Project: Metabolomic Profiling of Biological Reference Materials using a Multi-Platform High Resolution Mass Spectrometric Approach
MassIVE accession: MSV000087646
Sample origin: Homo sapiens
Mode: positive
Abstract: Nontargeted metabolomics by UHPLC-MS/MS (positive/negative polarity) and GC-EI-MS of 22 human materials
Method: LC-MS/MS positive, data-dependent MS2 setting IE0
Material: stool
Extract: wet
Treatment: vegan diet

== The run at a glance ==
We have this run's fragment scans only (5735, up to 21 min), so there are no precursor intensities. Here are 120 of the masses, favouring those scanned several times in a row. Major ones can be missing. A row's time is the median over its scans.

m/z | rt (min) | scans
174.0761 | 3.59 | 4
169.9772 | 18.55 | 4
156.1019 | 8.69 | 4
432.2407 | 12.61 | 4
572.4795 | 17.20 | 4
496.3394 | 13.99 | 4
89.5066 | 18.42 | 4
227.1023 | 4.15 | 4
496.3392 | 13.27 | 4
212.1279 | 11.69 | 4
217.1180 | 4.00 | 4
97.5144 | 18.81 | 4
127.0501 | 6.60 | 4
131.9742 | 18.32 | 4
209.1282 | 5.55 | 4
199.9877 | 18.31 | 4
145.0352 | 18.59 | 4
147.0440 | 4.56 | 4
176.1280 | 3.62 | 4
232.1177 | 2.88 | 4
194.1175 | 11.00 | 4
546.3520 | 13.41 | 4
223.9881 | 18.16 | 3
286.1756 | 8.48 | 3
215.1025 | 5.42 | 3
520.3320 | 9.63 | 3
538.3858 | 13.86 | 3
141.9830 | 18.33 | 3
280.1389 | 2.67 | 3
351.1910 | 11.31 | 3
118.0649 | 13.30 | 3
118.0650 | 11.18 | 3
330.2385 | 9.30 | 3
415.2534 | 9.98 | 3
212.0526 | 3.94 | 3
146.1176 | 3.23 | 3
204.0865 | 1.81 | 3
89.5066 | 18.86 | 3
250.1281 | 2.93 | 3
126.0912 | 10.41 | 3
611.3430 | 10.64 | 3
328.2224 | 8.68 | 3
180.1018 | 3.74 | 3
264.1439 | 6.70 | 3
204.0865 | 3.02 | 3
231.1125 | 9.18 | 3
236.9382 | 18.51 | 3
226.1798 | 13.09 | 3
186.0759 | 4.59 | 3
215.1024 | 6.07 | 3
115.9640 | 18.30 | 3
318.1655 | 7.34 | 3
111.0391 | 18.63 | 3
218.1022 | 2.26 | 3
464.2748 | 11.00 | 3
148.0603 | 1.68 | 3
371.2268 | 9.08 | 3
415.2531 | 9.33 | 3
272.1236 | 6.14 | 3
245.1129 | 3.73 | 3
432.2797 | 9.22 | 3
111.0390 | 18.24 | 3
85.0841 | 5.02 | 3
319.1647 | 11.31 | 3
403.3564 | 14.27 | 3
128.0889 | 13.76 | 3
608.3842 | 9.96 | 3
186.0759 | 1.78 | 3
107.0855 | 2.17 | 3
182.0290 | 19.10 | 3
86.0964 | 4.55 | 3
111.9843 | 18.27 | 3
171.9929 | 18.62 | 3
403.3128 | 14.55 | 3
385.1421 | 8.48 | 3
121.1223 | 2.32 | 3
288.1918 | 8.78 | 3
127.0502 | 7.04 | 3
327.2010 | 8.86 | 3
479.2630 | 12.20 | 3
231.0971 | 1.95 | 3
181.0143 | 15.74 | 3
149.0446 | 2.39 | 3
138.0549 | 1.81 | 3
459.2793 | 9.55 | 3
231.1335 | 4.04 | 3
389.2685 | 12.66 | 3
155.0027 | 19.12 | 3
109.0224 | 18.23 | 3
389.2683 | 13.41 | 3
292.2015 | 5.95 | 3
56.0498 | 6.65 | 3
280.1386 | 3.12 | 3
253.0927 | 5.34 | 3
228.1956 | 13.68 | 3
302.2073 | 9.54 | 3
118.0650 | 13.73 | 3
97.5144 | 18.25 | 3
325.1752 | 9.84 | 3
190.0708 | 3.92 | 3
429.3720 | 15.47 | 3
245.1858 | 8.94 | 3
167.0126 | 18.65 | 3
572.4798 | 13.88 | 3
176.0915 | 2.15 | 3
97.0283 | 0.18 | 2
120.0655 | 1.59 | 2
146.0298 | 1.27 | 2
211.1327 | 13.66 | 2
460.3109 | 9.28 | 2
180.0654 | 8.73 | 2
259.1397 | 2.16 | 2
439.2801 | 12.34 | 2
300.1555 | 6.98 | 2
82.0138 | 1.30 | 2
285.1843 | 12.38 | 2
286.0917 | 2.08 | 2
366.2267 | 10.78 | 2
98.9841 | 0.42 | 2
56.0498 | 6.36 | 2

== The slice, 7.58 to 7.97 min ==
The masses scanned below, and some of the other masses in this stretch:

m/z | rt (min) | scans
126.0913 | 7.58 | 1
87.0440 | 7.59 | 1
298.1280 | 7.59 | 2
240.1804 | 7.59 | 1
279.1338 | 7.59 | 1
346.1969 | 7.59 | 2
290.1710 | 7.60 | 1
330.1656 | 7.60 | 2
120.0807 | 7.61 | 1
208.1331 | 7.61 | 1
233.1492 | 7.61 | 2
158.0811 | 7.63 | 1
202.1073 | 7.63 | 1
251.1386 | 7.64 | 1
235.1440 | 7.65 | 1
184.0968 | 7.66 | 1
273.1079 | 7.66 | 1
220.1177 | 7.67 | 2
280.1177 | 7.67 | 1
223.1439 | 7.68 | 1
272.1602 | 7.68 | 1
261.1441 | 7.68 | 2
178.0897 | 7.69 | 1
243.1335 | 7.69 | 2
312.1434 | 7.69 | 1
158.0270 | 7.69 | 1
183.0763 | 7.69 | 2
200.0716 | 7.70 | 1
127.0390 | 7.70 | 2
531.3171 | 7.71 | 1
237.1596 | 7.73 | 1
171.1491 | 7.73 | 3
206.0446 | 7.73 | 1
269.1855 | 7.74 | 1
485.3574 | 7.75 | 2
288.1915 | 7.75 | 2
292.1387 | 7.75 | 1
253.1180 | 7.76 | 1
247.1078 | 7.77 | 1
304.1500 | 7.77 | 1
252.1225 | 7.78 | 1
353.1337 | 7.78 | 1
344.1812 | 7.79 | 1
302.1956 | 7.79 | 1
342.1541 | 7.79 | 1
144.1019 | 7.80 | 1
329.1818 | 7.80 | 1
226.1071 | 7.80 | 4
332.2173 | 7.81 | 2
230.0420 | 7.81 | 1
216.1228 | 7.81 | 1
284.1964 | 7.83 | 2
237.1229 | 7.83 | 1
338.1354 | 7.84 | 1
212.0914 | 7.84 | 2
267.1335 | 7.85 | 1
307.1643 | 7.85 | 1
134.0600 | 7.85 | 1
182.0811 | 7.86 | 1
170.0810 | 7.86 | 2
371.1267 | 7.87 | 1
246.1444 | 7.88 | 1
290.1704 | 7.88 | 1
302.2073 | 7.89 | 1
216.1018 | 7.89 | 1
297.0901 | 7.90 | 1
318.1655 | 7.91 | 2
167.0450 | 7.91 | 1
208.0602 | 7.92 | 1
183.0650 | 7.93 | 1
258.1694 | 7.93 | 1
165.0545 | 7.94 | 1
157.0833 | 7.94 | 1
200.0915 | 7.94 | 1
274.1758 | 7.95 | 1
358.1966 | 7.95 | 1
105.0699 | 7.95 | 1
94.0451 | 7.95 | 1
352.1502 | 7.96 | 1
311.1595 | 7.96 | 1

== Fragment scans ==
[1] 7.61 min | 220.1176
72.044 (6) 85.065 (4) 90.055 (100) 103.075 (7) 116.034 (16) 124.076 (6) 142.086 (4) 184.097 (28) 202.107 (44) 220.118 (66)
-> Neutral formula C9H17NO5 ([M+H]+); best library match pantothenic acid, SMILES C(O)(C(=O)NCCC(=O)O)C(C)(C)CO. Class: Organic oxygen compounds > Organooxygen compounds.
Annotated peaks:
72.044: C3H6NO+
85.065: C5H9O+
90.055: C3H8NO2+
103.075: C5H11O2+ from *C(O)C(C)(C)CO
116.034: C4H6NO3+ from *C(=O)NCCC(=O)O
124.076: C7H10NO+
142.086: C7H12NO2+
184.097: C9H14NO3+
202.107: C9H16NO4+
220.118: C9H18NO5+ (precursor)

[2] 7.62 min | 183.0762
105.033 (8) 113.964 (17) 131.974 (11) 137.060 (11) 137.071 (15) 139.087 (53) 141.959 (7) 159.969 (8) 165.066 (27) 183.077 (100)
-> Ion formula C8H11N2O3+; adduct and structure open.
Annotated peaks:
105.033: C7H5O+
137.071: C7H9N2O+
139.087: C7H11N2O+
165.066: C8H9N2O2+
183.077: C8H11N2O3+ (precursor)

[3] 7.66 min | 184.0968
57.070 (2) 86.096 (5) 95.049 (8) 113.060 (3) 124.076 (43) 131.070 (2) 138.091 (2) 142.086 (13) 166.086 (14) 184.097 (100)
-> Comes out with scan 1, and together they fit one molecule, C9H17NO5, as [M+H]+ there and [M+H-2H2O]+ here. The ion is then C9H14NO3+.
Annotated peaks:
57.070: C4H9+
86.096: C5H12N+
95.049: C6H7O+
113.060: C6H9O2+
124.076: C7H10NO+
131.070: C6H11O3+
138.091: C8H12NO+
142.086: C7H12NO2+
166.086: C9H12NO2+
184.097: C9H14NO3+ (precursor)

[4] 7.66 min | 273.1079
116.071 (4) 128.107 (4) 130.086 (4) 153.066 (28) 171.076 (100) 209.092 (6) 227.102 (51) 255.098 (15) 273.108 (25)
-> Likely formula C11H16N2O6 ([M+H]+, ion C11H17N2O6+).
Annotated peaks:
116.071: C5H10NO2+
130.086: C6H12NO2+
153.066: C7H9N2O2+
171.076: C7H11N2O3+
209.092: C10H13N2O3+
227.102: C10H15N2O4+
255.098: C11H15N2O5+
273.108: C11H17N2O6+ (precursor)

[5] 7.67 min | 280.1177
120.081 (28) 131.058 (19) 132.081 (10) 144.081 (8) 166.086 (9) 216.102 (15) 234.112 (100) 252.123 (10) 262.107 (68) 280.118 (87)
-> Ion formula C14H18NO5+; adduct and structure open. Class: Carboxylic acids and derivatives.
Annotated peaks:
120.081: C8H10N+
132.081: C9H10N+
144.081: C10H10N+
166.086: C9H12NO2+
216.102: C13H14NO2+
234.112: C13H16NO3+
252.123: C13H18NO4+
262.107: C14H16NO4+
280.118: C14H18NO5+ (precursor)

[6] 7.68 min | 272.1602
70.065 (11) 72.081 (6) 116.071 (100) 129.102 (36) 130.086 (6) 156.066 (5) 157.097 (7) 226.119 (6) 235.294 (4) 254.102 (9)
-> Likely formula C12H21N3O4 ([M+H]+, ion C12H22N3O4+).
Candidates for C12H21N3O4 [M+H]+, with the chance of each:
0.08 Val-Gly-Pro, CC(C)C(N)C(=O)NCC(=O)N1CCCC1C(=O)O
0.08 Gly-Val-Pro, CC(C)C(NC(=O)CN)C(=O)N1CCCC1C(=O)O
0.84 none of these
Annotated peaks:
70.065: C4H8N+
72.081: C4H10N+
116.071: C5H10NO2+
129.102: C6H13N2O+
130.086: C6H12NO2+
156.066: C7H10NO3+
157.097: C7H13N2O2+
226.119: C10H16N3O3+

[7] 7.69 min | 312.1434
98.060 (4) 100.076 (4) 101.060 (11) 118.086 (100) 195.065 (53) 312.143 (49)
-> Ion formula probably C15H22NO6+.
Annotated peaks:
100.076: C5H10NO+
101.060: C5H9O2+
118.086: C5H12NO2+
195.065: C10H11O4+
312.143: C15H22NO6+ (precursor)

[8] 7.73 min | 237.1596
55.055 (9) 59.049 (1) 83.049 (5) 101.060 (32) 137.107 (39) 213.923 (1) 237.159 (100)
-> Ion formula C13H21N2O2+; adduct and structure open.
Annotated peaks:
55.055: C4H7+
83.049: C5H7O+
101.060: C5H9O2+
137.107: C8H13N2+
237.159: C13H21N2O2+ (precursor)

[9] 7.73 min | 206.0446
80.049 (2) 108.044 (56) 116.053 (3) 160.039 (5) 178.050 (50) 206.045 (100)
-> Ion formula C10H8NO4+; adduct and structure open.
Annotated peaks:
108.044: C6H6NO+
160.039: C9H6NO2+
178.050: C9H8NO3+
206.045: C10H8NO4+ (precursor)

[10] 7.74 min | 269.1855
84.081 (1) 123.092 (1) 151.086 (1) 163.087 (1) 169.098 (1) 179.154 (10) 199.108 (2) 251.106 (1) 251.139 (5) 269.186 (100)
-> Ion formula probably C14H25N2O3+.
Annotated peaks:
84.081: C5H10N+
123.092: C7H11N2+
151.086: C8H11N2O+
169.098: C8H13N2O2+
179.154: C11H19N2+
199.108: C9H15N2O3+
269.186: C14H25N2O3+ (precursor)

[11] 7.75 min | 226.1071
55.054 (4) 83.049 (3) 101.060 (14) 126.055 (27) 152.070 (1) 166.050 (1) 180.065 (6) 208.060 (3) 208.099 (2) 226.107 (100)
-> Ion formula probably C11H16NO4+.
Candidates for C11H15NO4 [M+H]+, with the chance of each:
0.35 5-(3-hydroxy-2-methyl-4-oxo-1-pyridinyl)pentanoic acid, Cc1c(O)c(=O)ccn1CCCCC(=O)O
0.65 none of these
Annotated peaks:
55.054: C4H7+
83.049: C5H7O+
101.060: C5H9O2+
126.055: C6H8NO2+
152.070: C8H10NO2+
166.050: C8H8NO3+
180.065: C9H10NO3+
226.107: C11H16NO4+ (precursor)

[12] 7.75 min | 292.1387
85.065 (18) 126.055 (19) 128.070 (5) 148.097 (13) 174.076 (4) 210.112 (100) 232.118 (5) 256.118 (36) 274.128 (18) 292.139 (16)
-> Likely formula C12H21NO7 ([M+H]+, ion C12H22NO7+).
Annotated peaks:
85.065: C5H9O+
126.055: C6H8NO2+
128.070: C6H10NO2+
148.097: C6H14NO3+
174.076: C7H12NO4+
210.112: C11H16NO3+
232.118: C10H18NO5+
256.118: C12H18NO5+
274.128: C12H20NO6+
292.139: C12H22NO7+ (precursor)

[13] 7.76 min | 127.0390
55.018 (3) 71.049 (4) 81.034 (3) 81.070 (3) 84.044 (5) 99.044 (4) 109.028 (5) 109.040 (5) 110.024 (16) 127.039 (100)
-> Ion formula C6H7O3+; adduct and structure open.

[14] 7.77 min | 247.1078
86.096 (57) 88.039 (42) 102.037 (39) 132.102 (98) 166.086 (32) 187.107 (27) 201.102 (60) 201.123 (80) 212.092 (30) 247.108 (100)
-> Likely formula C13H14N2O3 ([M+H]+, ion C13H15N2O3+).

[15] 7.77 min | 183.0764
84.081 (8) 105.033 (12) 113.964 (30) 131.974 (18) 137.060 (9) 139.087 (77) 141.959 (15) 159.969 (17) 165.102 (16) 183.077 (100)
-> Likely formula C8H10N2O3 ([M+H]+, ion C8H11N2O3+). This scan alone may not settle the call.
Annotated peaks:
84.081: C5H10N+
105.033: C7H5O+
139.087: C7H11N2O+
183.077: C8H11N2O3+ (precursor)

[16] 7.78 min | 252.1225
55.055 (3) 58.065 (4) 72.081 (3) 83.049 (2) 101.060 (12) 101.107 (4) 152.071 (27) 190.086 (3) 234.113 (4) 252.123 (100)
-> Likely formula C13H17NO4 ([M+H]+, ion C13H18NO4+).
Annotated peaks:
55.055: C4H7+
58.065: C3H8N+
72.081: C4H10N+
83.049: C5H7O+
101.060: C5H9O2+
152.071: C8H10NO2+
190.086: C11H12NO2+
234.113: C13H16NO3+
252.123: C13H18NO4+ (precursor)

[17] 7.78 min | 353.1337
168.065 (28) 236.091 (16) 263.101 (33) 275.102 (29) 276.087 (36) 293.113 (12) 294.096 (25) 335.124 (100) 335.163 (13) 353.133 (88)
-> Ion formula C16H21N2O7+; adduct and structure open.
Annotated peaks:
168.065: C8H10NO3+
236.091: C12H14NO4+
275.102: C14H15N2O4+
276.087: C14H14NO5+
293.113: C14H17N2O5+
294.096: C14H16NO6+
335.124: C16H19N2O6+
353.133: C16H21N2O7+ (precursor)

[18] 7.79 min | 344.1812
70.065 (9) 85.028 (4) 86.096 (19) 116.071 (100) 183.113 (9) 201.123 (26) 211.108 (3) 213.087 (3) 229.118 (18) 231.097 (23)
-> Likely formula C15H25N3O6 ([M+H]+, ion C15H26N3O6+). Class: Polypeptides.
Candidates for C15H25N3O6 [M+H]+, with the chance of each:
0.18 Ile-Asp-Pro, CCC(C)C(N)C(=O)NC(CC(=O)O)C(=O)N1CCCC1C(=O)O
0.17 Leu-Asp-Pro, CC(C)CC(N)C(=O)NC(CC(=O)O)C(=O)N1CCCC1C(=O)O
0.65 none of these
Annotated peaks:
70.065: C4H8N+
85.028: C4H5O2+
86.096: C5H12N+
116.071: C5H10NO2+
183.113: C9H15N2O2+
201.123: C9H17N2O3+
229.118: C10H17N2O4+
231.097: C9H15N2O5+

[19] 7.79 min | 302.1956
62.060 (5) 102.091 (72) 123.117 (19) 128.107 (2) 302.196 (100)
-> Tentatively CC1(C)CC(OC(=O)CCC(=O)O)CC(C)(C)N1CCO (C15H27NO5, [M+H]+).
Candidates for C15H27NO5 [M+H]+, with the chance of each:
0.65 CC1(C)CC(OC(=O)CCC(=O)O)CC(C)(C)N1CCO
0.05 CC1(C)CC(O)CC(C)(C)N1CCOC(=O)CCC(=O)O
0.04 CCON1C(C)(C)CC(OC(=O)CCC(=O)O)CC1(C)C
0.03 CC(O)N1C(C)(C)CC(OC(=O)CCC(=O)O)CC1(C)C
0.23 none of these
Annotated peaks:
62.060: C2H8NO+
102.091: C5H12NO+
123.117: C9H15+
302.196: C15H28NO5+ (precursor)

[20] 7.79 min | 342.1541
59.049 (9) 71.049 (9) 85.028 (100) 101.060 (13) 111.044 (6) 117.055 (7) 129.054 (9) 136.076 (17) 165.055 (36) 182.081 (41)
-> Likely formula C16H23NO7 ([M+H]+, ion C16H24NO7+).
Annotated peaks:
59.049: C3H7O+
71.049: C4H7O+
85.028: C4H5O2+
101.060: C5H9O2+
111.044: C6H7O2+
117.055: C5H9O3+
129.054: C6H9O3+
136.076: C8H10NO+
165.055: C9H9O3+
182.081: C9H12NO3+

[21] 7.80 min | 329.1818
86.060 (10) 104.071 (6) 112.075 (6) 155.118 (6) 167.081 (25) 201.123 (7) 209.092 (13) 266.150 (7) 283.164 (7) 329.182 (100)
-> Ion formula probably C14H25N4O5+.
Annotated peaks:
86.060: C4H8NO+
104.071: C4H10NO2+
112.075: C6H10NO+
155.118: C8H15N2O+
167.081: C8H11N2O2+
201.123: C9H17N2O3+
209.092: C10H13N2O3+
266.150: C13H20N3O3+
329.182: C14H25N4O5+ (precursor)

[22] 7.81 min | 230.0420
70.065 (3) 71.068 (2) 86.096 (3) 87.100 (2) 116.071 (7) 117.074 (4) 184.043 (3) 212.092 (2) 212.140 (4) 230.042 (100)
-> Ion formula C10H9NNaO4+; adduct and structure open. Another ion of the same compound would help confirm this.

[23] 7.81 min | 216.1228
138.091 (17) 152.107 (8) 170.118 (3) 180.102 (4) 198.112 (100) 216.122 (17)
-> Likely formula C10H17NO4 ([M+H]+, ion C10H18NO4+).
Candidates for C10H17NO4 [M+H]+, with the chance of each:
0.19 2-(cyclopentylamino)pentanedioic acid, O=C(O)CCC(NC1CCCC1)C(=O)O
0.81 none of these
Annotated peaks:
138.091: C8H12NO+
152.107: C9H14NO+
180.102: C10H14NO2+
198.112: C10H16NO3+
216.122: C10H18NO4+ (precursor)

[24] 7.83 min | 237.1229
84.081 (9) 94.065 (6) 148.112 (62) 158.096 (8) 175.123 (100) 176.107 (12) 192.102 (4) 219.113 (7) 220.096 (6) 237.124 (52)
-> Likely formula C12H16N2O3 ([M+H]+, ion C12H17N2O3+).
Annotated peaks:
84.081: C5H10N+
94.065: C6H8N+
148.112: C10H14N+
158.096: C11H12N+
175.123: C11H15N2+
176.107: C11H14NO+
192.102: C11H14NO2+
219.113: C12H15N2O2+
220.096: C12H14NO3+
237.124: C12H17N2O3+ (precursor)

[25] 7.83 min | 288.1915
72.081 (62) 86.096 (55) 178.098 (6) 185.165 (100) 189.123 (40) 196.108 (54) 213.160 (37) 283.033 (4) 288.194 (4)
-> [M+H]+ of C13H25N3O4; a weak lead is Ile-Val-Gly, CCC(C)C(N)C(=O)NC(C(=O)NCC(=O)O)C(C)C or something close to it.
Candidates for C13H25N3O4 [M+H]+, with the chance of each:
0.43 Ile-Val-Gly, CCC(C)C(N)C(=O)NC(C(=O)NCC(=O)O)C(C)C
0.04 Val-Ile-Gly, CCC(C)C(NC(=O)C(N)C(C)C)C(=O)NCC(=O)O
0.53 none of these
Annotated peaks:
72.081: C4H10N+
86.096: C5H12N+
185.165: C10H21N2O+
189.123: C8H17N2O3+
213.160: C11H21N2O2+
288.194: C13H26N3O4+ (precursor)

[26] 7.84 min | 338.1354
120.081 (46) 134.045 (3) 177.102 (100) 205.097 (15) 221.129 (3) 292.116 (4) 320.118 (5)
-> Ion formula probably C15H20N3O6+.
Candidates for C15H19N3O6 [M+H]+, with the chance of each:
0.22 Gly-Phe-Asp, NCC(=O)NC(Cc1ccccc1)C(=O)NC(CC(=O)O)C(=O)O
0.05 Phe-Gly-Asp, NC(Cc1ccccc1)C(=O)NCC(=O)NC(CC(=O)O)C(=O)O
0.73 none of these
Annotated peaks:
120.081: C8H10N+
177.102: C10H13N2O+
205.097: C11H13N2O2+

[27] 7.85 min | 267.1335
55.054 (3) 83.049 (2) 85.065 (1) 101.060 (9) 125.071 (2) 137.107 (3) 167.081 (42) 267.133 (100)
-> Ion formula probably C13H19N2O4+.
Annotated peaks:
55.054: C4H7+
83.049: C5H7O+
101.060: C5H9O2+
137.107: C8H13N2+
167.081: C8H11N2O2+
267.133: C13H19N2O4+ (precursor)

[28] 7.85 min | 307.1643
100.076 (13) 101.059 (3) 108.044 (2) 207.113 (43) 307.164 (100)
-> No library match. Formula candidates: C16H23N2O4+ 0.69. Top candidate: [M+H]+ of C16H22N2O4. If C16H23N2O4+: assigned ions: 207.113 C11H15N2O2+, 101.059 C5H9O2+, 100.076 C5H10NO+.

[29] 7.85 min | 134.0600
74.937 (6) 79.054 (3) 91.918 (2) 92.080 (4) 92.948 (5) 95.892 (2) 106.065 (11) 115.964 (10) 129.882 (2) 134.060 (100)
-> Ion formula C8H8NO+; adduct and structure open.

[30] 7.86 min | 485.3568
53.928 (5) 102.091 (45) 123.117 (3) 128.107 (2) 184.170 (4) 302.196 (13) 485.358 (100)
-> Likely CC1(C)CC(OC(=O)CCC(=O)OC2CC(C)(C)N(CCO)C(C)(C)C2)CC(C)(C)N1CCO (C26H48N2O6, [M+H]+). Class: Piperidines.
Candidates for C26H48N2O6 [M+H]+, with the chance of each:
0.71 CC1(C)CC(OC(=O)CCC(=O)OC2CC(C)(C)N(CCO)C(C)(C)C2)CC(C)(C)N1CCO
0.04 CCON1C(C)(C)CC(OC(=O)CCC(=O)OC2CC(C)(C)N(OCC)C(C)(C)C2)CC1(C)C
0.25 none of these
Annotated peaks:
102.091: C5H12NO+
123.117: C9H15+
128.107: C7H14NO+
184.170: C11H22NO+ from *C1CC(C)(C)N(CCO)C(C)(C)C1
302.196: C15H28NO5+ from *OC(=O)CCC(=O)OC1CC(C)(C)N(CCO)C(C)(C)C1
485.358: C26H49N2O6+ (precursor)

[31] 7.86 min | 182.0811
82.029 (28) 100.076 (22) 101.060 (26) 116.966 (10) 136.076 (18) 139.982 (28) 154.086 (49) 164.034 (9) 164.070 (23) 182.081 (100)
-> Ion formula C9H12NO3+; adduct and structure open.
Annotated peaks:
82.029: C4H4NO+
100.076: C5H10NO+
101.060: C5H9O2+
136.076: C8H10NO+
154.086: C8H12NO2+
164.070: C9H10NO2+
182.081: C9H12NO3+ (precursor)

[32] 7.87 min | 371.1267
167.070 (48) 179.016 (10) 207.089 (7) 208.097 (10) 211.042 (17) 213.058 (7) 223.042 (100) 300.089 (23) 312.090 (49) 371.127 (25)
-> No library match. Formula candidates: C16H23N2O6S+ 0.59. Top candidate: [M+H]+ of C16H22N2O6S. If C16H23N2O6S+: assigned ions: 312.090 C14H18NO5S+, 300.089 C13H18NO5S+, 223.042 C11H11O3S+, 213.058 C10H13O3S+, 211.042 C10H11O3S+, 208.097 C11H14NO3+, 179.016 C9H7O2S+, 167.070 C9H11O3+.

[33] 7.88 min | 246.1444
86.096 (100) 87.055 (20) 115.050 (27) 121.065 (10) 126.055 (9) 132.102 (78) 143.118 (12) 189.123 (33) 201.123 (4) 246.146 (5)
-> [M+H]+ of C10H19N3O4; a weak lead is Gly-Gly-Leu, CC(C)CC(NC(=O)CNC(=O)CN)C(=O)O or something close to it. Class: Carboxylic acids and derivatives.
Annotated peaks:
86.096: C5H12N+
87.055: C3H7N2O+
115.050: C4H7N2O2+
121.065: C8H9O+
126.055: C6H8NO2+
132.102: C6H14NO2+
143.118: C7H15N2O+
189.123: C8H17N2O3+
246.146: C10H20N3O4+ (precursor)

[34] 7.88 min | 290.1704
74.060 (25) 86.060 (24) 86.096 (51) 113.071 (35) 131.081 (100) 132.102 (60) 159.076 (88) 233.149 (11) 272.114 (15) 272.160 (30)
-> Likely formula C12H23N3O5 ([M+H]+, ion C12H24N3O5+). Class: Carboxylic acids and derivatives.
Candidates for C12H23N3O5 [M+H]+, with the chance of each:
0.12 Gly-Thr-Leu, CC(C)CC(NC(=O)C(NC(=O)CN)C(C)O)C(=O)O
0.03 Ser-Ala-Leu, CC(C)CC(NC(=O)C(C)NC(=O)C(N)CO)C(=O)O
0.85 none of these
Annotated peaks:
74.060: C3H8NO+
86.060: C4H8NO+
86.096: C5H12N+
113.071: C5H9N2O+
131.081: C5H11N2O2+
132.102: C6H14NO2+
159.076: C6H11N2O3+
233.149: C10H21N2O4+
272.160: C12H22N3O4+

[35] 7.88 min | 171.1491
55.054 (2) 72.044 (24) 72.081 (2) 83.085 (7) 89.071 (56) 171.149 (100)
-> Likely formula C9H18N2O ([M+H]+, ion C9H19N2O+).
Candidates for C9H18N2O [M+H]+, with the chance of each:
0.28 3-Cyclohexyl-1,1-dimethylurea, CN(C)C(=O)NC1CCCCC1
0.72 none of these
Annotated peaks:
72.044: C3H6NO+
83.085: C6H11+
89.071: C3H9N2O+
171.149: C9H19N2O+ (precursor)

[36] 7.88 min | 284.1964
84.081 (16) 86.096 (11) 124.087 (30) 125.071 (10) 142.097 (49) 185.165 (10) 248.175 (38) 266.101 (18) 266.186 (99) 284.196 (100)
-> Likely formula C14H25N3O3 ([M+H]+, ion C14H26N3O3+).
Candidates for C14H25N3O3 [M+H]+, with the chance of each:
0.07 CCCCCC(O)CC(=O)NC(CO)Cc1cnc[nH]1 (in silico)
0.03 CCC(O)CCCCC(=O)NC(CO)Cc1cnc[nH]1 (in silico)
0.03 O=C(CCCCCCCO)NC(CO)Cc1cnc[nH]1 (in silico)
0.87 none of these
Annotated peaks:
84.081: C5H10N+
86.096: C5H12N+
124.087: C6H10N3+
125.071: C6H9N2O+
142.097: C6H12N3O+
185.165: C10H21N2O+
248.175: C14H22N3O+
266.186: C14H24N3O2+
284.196: C14H26N3O3+ (precursor)

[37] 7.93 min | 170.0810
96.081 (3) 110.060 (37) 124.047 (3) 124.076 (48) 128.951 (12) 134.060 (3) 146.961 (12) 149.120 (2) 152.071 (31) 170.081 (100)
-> Ion formula C8H12NO3+; adduct and structure open.
Annotated peaks:
96.081: C6H10N+
110.060: C6H8NO+
124.076: C7H10NO+
134.060: C8H8NO+
152.071: C8H10NO2+
170.081: C8H12NO3+ (precursor)

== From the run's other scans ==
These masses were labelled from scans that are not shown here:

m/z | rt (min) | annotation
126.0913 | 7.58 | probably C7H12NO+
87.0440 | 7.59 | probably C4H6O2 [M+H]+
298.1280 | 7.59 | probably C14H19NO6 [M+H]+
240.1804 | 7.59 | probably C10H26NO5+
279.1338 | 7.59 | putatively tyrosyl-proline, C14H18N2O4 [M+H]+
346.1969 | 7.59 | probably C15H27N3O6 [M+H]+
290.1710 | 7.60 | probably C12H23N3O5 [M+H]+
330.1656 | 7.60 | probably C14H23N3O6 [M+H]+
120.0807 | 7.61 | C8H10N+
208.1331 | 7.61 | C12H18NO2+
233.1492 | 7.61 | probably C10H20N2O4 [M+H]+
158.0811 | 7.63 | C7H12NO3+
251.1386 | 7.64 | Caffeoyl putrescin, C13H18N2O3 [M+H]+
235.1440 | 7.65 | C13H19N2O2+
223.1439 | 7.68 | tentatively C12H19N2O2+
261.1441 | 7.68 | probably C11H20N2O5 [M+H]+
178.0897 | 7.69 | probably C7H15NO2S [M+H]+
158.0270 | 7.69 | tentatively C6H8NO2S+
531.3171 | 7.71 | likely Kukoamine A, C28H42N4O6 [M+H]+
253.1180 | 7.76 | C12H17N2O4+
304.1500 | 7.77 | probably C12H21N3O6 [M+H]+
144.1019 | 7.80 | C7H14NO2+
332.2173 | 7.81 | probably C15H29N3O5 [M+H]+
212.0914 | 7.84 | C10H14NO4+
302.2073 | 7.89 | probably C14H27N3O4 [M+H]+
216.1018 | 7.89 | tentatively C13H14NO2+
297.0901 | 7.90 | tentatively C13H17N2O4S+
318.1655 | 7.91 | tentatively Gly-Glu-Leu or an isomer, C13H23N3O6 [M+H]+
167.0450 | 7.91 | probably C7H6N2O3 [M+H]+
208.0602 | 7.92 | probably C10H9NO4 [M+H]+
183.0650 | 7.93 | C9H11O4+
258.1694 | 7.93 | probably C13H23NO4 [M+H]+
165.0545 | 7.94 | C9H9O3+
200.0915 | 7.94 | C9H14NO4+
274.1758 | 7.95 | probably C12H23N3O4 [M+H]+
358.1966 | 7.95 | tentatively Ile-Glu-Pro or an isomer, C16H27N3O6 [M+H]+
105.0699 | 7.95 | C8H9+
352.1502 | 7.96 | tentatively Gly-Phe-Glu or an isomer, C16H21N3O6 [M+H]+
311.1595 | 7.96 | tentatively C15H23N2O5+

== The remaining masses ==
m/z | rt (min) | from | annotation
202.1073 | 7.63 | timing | probably [M+H-H2O]+ of the molecule that gives 220.1177 (putatively pantothenic acid)
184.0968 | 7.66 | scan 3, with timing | probably [M+H-2H2O]+ of the molecule that gives 220.1177 (putatively pantothenic acid)
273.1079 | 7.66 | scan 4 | probably C11H16N2O6 [M+H]+
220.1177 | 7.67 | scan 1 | putatively pantothenic acid, C9H17NO5 [M+H]+
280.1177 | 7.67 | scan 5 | C14H18NO5+
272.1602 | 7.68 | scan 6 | probably C12H21N3O4 [M+H]+
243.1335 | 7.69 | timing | probably [M+H-H2O]+ of the molecule that gives 261.1441 (C11H20N2O5)
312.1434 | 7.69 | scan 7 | tentatively C15H22NO6+
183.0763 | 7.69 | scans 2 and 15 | probably C8H10N2O3 [M+H]+
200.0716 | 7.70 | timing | probably [M+Na]+ of the molecule that gives 178.0897 (C7H15NO2S)
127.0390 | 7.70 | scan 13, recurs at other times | probably C6H7O3+ (perhaps background, or a peak's tail)
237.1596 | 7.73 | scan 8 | C13H21N2O2+
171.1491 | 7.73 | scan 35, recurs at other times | probably C9H18N2O [M+H]+ (perhaps background, or a peak's tail)
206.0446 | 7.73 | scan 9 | C10H8NO4+
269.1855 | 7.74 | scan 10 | tentatively C14H25N2O3+
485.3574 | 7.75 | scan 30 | likely CC1(C)CC(OC(=O)CCC(=O)OC2CC(C)(C)N(CCO)C(C)(C)C2)CC(C)(C)N1CCO, C26H48N2O6 [M+H]+, usually a lab contaminant
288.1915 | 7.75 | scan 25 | tentatively Ile-Val-Gly or an isomer, C13H25N3O4 [M+H]+
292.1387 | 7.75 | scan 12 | probably C12H21NO7 [M+H]+
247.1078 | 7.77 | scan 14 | probably C13H14N2O3 [M+H]+
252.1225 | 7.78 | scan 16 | probably C13H17NO4 [M+H]+
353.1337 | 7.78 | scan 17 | C16H21N2O7+
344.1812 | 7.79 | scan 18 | probably C15H25N3O6 [M+H]+
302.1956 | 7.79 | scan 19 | tentatively CC1(C)CC(OC(=O)CCC(=O)O)CC(C)(C)N1CCO, C15H27NO5 [M+H]+, usually a lab contaminant
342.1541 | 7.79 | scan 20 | probably C16H23NO7 [M+H]+
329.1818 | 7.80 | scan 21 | tentatively C14H25N4O5+
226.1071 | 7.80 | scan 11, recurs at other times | tentatively C11H16NO4+ (perhaps background, or a peak's tail)
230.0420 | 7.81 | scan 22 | probably C10H9NNaO4+
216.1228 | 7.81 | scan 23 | probably C10H17NO4 [M+H]+
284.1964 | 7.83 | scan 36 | probably C14H25N3O3 [M+H]+
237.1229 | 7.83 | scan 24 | probably C12H16N2O3 [M+H]+
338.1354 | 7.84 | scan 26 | tentatively C15H20N3O6+
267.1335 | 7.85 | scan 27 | tentatively C13H19N2O4+
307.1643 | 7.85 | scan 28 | unlabelled
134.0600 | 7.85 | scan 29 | probably C8H8NO+
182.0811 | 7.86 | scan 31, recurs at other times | C9H12NO3+ (perhaps background, or a peak's tail)
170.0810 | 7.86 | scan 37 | C8H12NO3+
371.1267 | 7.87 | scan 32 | unlabelled
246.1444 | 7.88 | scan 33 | tentatively Gly-Gly-Leu or an isomer, C10H19N3O4 [M+H]+
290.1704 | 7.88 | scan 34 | probably C12H23N3O5 [M+H]+
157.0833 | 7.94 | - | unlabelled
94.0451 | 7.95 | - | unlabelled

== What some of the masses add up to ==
- At 7.67 min, 3 masses probably come from one molecule, putatively pantothenic acid (C9H17NO5): 220.1177 [M+H]+, 202.1073 [M+H-H2O]+ and 184.0968 [M+H-2H2O]+.
- At 7.68 min, 2 masses probably come from one molecule, C11H20N2O5: 261.1441 [M+H]+ and 243.1335 [M+H-H2O]+.
- At 7.69 min, 2 masses probably come from one molecule, C7H15NO2S: 178.0897 [M+H]+ and 200.0716 [M+Na]+.